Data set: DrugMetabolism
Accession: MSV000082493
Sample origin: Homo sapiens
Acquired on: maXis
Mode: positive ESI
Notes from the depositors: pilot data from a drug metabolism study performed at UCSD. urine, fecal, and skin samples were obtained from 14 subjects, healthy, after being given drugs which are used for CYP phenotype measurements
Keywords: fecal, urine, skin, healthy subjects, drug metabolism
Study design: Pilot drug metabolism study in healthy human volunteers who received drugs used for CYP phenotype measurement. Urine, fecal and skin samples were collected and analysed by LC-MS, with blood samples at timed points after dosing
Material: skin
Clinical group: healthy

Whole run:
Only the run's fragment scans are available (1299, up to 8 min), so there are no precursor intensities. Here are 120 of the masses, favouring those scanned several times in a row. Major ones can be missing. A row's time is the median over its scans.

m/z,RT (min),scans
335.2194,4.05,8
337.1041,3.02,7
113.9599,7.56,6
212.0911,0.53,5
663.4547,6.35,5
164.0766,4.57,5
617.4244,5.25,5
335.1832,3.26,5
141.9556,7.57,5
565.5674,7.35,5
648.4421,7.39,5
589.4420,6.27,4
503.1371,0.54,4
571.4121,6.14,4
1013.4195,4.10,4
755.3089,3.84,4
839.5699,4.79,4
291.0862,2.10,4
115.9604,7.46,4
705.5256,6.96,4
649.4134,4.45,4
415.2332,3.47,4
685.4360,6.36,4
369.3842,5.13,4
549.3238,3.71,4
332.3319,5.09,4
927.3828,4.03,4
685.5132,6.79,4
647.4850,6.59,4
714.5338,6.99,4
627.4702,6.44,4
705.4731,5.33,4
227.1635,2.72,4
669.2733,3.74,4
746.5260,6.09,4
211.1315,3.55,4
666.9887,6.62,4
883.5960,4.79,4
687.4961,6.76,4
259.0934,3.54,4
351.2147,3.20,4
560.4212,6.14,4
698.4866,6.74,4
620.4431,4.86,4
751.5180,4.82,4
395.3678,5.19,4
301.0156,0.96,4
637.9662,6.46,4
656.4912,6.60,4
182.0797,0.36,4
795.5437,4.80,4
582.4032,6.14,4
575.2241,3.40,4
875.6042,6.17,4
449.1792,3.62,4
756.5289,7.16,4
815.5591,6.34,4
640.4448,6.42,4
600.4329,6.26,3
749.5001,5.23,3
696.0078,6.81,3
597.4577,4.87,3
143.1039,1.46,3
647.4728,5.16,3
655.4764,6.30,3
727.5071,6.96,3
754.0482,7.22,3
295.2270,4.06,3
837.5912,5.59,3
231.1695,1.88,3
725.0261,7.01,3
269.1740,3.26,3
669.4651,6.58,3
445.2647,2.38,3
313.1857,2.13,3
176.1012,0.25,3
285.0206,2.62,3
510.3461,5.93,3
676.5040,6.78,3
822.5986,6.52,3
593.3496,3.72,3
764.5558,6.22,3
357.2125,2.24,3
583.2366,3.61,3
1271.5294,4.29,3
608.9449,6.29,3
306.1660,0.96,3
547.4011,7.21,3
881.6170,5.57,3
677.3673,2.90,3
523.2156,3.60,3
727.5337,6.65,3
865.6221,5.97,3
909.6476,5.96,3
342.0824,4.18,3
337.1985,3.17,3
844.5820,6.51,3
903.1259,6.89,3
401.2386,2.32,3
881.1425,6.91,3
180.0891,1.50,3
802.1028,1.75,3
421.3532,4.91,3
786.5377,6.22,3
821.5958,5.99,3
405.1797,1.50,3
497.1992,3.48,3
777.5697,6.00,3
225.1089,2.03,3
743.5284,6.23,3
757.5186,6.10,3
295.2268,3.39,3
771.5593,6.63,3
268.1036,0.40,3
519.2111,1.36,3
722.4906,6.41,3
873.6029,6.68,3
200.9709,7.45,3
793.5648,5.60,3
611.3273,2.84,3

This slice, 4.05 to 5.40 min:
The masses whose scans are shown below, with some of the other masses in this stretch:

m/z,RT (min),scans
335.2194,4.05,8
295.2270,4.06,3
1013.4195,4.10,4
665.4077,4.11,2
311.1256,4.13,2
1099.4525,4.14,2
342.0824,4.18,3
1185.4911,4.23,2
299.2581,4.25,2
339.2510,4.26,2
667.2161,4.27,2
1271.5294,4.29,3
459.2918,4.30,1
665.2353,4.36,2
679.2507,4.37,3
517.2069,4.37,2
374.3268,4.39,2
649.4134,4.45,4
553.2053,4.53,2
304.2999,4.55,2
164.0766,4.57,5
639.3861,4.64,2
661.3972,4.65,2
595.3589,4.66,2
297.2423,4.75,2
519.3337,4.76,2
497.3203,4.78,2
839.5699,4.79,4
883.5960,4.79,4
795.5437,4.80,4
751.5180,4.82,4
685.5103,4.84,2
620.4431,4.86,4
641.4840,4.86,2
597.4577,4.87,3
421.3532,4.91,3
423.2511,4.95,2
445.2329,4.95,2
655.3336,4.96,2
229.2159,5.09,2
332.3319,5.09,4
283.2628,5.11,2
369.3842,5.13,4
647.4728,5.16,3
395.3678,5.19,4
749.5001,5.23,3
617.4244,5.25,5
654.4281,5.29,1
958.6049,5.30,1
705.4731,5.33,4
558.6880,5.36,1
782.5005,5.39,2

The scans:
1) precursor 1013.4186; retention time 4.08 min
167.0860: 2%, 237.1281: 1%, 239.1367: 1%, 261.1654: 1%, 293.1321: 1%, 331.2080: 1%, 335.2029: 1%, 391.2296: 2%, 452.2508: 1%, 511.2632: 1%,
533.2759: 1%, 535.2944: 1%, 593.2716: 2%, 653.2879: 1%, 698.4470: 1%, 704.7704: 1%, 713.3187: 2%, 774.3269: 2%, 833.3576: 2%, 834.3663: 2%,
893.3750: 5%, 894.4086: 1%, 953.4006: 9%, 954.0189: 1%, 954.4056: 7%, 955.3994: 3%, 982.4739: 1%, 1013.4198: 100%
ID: Best ion formula, uncertain: C46H70NaO23+. This scan alone may not settle the call. (p = 0.71).
Annotated peaks: 1013.4198 C46H70NaO23+ precursor; 335.2029 C16H31O7+; 261.1654 C20H21+; 237.1281 C17H17O+; 167.0860 C13H11+

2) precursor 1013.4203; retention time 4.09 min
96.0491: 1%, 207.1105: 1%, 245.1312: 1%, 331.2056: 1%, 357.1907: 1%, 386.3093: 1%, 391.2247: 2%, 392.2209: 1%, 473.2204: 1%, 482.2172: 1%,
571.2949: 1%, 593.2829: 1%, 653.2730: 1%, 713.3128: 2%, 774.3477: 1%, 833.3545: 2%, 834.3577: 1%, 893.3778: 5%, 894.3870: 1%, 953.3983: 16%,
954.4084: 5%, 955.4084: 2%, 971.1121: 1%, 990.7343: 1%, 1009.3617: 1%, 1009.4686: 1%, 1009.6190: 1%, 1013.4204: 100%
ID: Best ion formula, uncertain: C46H70NaO23+. This scan alone may not settle the call. (p = 0.72).
Annotated peaks: 1013.4204 C46H70NaO23+ precursor; 833.3545 C40H58NaO17+ loss of C6H12O6; 593.2829 C27H45O14+; 357.1907 C18H29O7+

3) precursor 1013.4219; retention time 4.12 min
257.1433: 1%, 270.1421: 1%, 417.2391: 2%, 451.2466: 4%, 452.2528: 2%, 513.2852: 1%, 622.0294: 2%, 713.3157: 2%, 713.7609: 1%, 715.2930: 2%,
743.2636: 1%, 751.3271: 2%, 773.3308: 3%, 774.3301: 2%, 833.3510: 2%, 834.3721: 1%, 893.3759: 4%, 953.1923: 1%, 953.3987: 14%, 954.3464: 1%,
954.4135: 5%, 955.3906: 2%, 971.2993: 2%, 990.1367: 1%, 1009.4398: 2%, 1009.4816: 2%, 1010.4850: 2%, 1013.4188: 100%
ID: Best ion formula, uncertain: C46H70NaO23+. This scan alone may not settle the call. (p = 0.72).
Annotated peaks: 1013.4188 C46H70NaO23+ precursor; 833.3510 C40H58NaO17+ loss of C6H12O6

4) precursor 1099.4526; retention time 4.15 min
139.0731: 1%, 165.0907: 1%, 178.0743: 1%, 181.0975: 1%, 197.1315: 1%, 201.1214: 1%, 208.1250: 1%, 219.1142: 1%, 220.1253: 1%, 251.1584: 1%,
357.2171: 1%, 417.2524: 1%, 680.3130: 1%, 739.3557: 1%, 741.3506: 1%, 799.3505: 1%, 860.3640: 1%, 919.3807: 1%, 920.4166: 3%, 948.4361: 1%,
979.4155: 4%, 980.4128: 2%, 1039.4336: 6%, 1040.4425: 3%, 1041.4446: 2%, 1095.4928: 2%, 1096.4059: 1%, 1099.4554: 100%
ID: Losses from the precursor: C2H4O2 to 1039.4336, C6H12O6 to 919.3807. Formula: undetermined. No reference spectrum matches.

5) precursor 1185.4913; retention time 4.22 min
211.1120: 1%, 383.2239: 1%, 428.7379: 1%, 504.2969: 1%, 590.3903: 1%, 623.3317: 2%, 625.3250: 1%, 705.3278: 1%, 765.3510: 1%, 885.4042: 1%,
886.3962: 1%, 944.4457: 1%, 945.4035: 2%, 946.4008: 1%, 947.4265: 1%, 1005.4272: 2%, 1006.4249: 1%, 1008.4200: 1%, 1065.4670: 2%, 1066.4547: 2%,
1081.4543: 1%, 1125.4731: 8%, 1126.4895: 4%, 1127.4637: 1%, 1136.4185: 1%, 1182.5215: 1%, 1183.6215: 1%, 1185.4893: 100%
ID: Losses from the precursor: C2H4O2 to 1125.4731, C6H12O6 to 1005.4272. Formula: undetermined. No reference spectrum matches.

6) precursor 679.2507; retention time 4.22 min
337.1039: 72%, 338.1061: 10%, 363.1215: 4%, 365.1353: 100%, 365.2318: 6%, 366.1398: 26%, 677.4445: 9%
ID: Ranked ion formulas (unconfirmed): C40H39O10+ 0.19. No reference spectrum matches.

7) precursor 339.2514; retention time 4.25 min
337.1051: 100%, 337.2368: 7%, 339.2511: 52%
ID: Best ion formula, uncertain: C18H36NaO4+. Some main peaks are unassigned, so the spectrum may be mixed.

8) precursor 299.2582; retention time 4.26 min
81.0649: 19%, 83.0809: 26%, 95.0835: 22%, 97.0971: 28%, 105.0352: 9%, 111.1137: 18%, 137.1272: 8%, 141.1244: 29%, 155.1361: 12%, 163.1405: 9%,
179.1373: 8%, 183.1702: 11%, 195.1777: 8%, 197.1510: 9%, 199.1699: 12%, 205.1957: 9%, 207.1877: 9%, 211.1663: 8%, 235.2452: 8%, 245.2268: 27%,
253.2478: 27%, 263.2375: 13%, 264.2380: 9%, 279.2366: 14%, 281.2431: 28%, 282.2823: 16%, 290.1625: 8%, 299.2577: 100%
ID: Losses from the precursor: 2 H2O to 263.2375, 3 H2O to 245.2268. Formula: undetermined. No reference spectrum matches.

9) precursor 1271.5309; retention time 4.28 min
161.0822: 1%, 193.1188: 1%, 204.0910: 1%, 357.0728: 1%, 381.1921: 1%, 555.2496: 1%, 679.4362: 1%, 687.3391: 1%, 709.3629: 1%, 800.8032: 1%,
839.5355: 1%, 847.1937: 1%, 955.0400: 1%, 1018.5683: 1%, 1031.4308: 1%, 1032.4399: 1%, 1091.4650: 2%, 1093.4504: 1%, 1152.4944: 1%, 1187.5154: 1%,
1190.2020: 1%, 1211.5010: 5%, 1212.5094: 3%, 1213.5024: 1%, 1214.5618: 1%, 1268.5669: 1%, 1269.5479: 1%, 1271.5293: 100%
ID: Losses from the precursor: C2H4O2 to 1211.5010, C6H12O6 to 1091.4650. Formula: undetermined. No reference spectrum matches.

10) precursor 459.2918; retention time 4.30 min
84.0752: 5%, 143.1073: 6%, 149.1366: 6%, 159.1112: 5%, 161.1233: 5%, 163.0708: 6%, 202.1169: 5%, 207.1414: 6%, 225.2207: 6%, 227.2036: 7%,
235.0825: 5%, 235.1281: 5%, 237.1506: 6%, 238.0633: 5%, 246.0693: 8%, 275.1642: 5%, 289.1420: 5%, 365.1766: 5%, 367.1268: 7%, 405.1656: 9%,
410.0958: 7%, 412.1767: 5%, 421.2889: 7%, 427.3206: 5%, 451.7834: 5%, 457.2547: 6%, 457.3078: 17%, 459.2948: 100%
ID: Low-mass fragments fit 143.1073 C8H15O2+. Formula: undetermined. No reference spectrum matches.

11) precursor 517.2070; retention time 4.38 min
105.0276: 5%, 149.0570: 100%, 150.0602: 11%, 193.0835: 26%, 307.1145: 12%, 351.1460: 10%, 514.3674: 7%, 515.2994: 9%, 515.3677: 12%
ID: Best ion formula, uncertain: C27H33O10+. Some main peaks are unassigned, so the spectrum may be mixed.

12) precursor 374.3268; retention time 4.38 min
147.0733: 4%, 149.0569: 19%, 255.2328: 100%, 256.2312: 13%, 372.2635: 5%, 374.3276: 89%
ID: Best ion formula, uncertain: C21H44NO4+. This scan alone may not settle the call. (p = 0.88).
Annotated peaks: 374.3276 C21H44NO4+ precursor; 255.2328 C16H31O2+ loss of C5H13NO2

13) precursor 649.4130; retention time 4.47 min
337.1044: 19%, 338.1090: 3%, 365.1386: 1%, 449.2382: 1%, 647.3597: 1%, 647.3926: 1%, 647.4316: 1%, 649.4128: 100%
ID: Ranked ion formulas (unconfirmed): C31H62NaO12+ 0.11. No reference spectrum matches.

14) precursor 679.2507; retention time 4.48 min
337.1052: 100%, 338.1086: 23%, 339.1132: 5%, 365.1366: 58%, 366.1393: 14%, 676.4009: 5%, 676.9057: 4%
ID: Ranked ion formulas (unconfirmed): C40H39O10+ 0.15. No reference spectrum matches.

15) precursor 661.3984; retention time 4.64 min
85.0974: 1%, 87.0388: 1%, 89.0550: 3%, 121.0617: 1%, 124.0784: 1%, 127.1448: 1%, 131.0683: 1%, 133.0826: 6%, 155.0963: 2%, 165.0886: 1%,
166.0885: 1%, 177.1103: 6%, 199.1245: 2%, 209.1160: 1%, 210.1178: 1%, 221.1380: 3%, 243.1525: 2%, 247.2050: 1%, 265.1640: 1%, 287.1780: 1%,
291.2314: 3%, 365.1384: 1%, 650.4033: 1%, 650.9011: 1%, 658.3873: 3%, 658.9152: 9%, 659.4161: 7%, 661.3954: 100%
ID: Best ion formula, uncertain: C30H61O15+.

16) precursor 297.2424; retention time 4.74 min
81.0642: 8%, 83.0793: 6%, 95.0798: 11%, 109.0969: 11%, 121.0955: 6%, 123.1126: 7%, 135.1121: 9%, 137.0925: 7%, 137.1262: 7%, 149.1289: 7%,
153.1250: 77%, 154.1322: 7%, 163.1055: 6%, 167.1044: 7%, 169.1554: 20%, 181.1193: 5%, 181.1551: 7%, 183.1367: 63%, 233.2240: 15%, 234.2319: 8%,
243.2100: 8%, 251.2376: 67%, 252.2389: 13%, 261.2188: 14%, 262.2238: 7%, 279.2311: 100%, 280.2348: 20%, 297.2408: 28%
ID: Ion C18H33O3+, likely [M+H]+ of C18H32O3; structure open. (p = 0.85).
Annotated peaks: 297.2408 C18H33O3+ precursor; 279.2311 C18H31O2+ loss of H2O; 261.2188 C18H29O+ loss of 2 H2O; 251.2376 C17H31O+ loss of CH2O2; 243.2100 C18H27+ loss of 3 H2O; 233.2240 C17H29+ loss of CH2O2 + H2O; 183.1367 C11H19O2+ loss of C7H14O; 167.1044 C10H15O2+ loss of C8H18O; 153.1250 C10H17O+ loss of C8H16O2

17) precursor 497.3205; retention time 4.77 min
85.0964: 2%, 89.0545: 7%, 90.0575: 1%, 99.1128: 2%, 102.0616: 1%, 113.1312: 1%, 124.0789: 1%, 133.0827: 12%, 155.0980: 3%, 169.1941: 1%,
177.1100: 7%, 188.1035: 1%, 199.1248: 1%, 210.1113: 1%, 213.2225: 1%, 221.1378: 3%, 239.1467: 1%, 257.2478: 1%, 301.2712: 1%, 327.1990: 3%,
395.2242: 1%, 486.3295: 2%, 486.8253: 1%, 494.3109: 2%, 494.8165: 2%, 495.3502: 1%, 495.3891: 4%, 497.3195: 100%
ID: Low-mass fragments fit 169.1941 C12H25+, 113.1312 C8H17+. Formula: undetermined. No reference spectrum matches.

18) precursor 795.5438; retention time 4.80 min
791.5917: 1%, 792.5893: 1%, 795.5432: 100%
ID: Best ion formula, uncertain: C39H80NaO14+. Another ion of the same compound would help confirm this.

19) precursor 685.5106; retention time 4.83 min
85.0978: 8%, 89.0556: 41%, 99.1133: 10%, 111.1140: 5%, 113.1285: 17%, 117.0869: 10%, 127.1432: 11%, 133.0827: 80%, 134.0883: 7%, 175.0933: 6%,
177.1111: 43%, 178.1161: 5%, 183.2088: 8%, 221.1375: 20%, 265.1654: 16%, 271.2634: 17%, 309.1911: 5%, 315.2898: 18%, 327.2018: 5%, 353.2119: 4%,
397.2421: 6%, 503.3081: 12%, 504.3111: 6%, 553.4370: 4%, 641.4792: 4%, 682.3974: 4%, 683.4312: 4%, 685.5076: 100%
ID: Best ion formula, uncertain: C35H73O12+. This scan alone may not settle the call.

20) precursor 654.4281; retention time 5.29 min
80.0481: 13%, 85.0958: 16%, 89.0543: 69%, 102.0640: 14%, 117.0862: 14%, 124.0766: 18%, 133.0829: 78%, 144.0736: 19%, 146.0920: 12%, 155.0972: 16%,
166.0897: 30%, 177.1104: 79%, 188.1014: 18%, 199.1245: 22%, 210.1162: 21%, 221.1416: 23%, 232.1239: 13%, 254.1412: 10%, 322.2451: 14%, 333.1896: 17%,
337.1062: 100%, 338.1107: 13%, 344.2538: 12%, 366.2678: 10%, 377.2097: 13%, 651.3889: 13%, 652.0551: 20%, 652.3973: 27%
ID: Low-mass fragments fit 124.0766 C7H10NO+, 102.0640 C3H8N3O+. Formula: undetermined. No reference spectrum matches.

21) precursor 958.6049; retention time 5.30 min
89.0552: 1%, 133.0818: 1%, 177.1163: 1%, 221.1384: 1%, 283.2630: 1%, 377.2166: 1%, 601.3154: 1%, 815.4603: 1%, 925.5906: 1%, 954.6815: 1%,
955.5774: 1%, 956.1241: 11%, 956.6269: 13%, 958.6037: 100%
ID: Best ion formula, uncertain: C44H96NO16S2+. Another ion of the same compound would help confirm this.

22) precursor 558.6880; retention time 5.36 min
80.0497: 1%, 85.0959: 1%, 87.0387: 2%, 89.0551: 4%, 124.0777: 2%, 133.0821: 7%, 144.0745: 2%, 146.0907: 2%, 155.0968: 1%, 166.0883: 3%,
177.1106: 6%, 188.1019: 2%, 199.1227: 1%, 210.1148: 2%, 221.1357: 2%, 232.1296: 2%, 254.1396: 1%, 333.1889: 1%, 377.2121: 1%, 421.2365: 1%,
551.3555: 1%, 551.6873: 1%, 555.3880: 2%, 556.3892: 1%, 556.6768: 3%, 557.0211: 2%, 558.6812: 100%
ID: Low-mass fragments fit 144.0745 C5H10N3O2+, 80.0497 C5H6N+. Formula: undetermined. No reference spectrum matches.

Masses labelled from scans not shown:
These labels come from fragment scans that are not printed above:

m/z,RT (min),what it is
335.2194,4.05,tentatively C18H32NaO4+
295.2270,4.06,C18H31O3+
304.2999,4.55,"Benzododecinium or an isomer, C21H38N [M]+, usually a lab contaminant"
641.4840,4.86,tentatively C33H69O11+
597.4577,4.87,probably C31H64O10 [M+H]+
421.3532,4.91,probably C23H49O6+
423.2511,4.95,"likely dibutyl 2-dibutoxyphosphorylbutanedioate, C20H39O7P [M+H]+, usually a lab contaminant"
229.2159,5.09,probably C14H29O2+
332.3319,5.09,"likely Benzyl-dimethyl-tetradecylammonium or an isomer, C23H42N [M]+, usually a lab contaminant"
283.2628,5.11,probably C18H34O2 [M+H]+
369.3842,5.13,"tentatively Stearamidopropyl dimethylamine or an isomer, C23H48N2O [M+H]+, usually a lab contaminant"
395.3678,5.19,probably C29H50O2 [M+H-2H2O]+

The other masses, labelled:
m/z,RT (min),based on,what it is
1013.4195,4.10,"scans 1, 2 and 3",tentatively C46H70NaO23+
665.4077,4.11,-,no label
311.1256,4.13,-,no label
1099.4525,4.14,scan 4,no label
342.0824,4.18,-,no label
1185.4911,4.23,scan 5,no label
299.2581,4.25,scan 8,no label
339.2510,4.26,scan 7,tentatively C18H36NaO4+ (the spectrum may be mixed)
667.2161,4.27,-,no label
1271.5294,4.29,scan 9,no label
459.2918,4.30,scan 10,no label
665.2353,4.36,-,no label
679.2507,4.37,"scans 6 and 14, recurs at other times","no label (perhaps background, or a peak's tail)"
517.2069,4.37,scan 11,tentatively C27H33O10+ (the spectrum may be mixed)
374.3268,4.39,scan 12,tentatively C21H44NO4+
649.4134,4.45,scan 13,no label
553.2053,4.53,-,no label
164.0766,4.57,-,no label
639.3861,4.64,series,"likely an ethoxylated polymer, in a series 44.026 Da apart in neutral mass"
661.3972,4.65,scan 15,"tentatively C30H61O15+, in a PEG-type series, so probably a contaminant"
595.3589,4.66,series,"likely an ethoxylated polymer, in a series 44.026 Da apart in neutral mass"
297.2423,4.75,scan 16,probably C18H32O3 [M+H]+
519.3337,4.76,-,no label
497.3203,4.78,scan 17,no label
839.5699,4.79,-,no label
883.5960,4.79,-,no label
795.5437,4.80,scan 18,tentatively C39H80NaO14+
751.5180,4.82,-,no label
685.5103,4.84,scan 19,tentatively C35H73O12+
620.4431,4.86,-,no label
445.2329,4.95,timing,"probably [M+Na]+ of the molecule that gives 423.2511 (likely dibutyl 2-dibutoxyphosphorylbutanedioate), usually a lab contaminant"
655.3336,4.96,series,"likely an ethoxylated polymer, in a series 44.026 Da apart in neutral mass"
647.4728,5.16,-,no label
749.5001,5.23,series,"likely an ethoxylated polymer, in a series 44.026 Da apart in neutral mass"
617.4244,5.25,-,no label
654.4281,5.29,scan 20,no label
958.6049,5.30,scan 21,tentatively C44H96NO16S2+
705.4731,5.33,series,"likely an ethoxylated polymer, in a series 44.026 Da apart in neutral mass"
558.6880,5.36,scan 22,no label
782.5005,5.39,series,"likely an ethoxylated polymer, in a series 44.026 Da apart in neutral mass"

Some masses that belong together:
- At 4.95 min, 2 masses probably come from one molecule, likely dibutyl 2-dibutoxyphosphorylbutanedioate (C20H39O7P), usually a lab contaminant: 423.2511 [M+H]+ and 445.2329 [M+Na]+.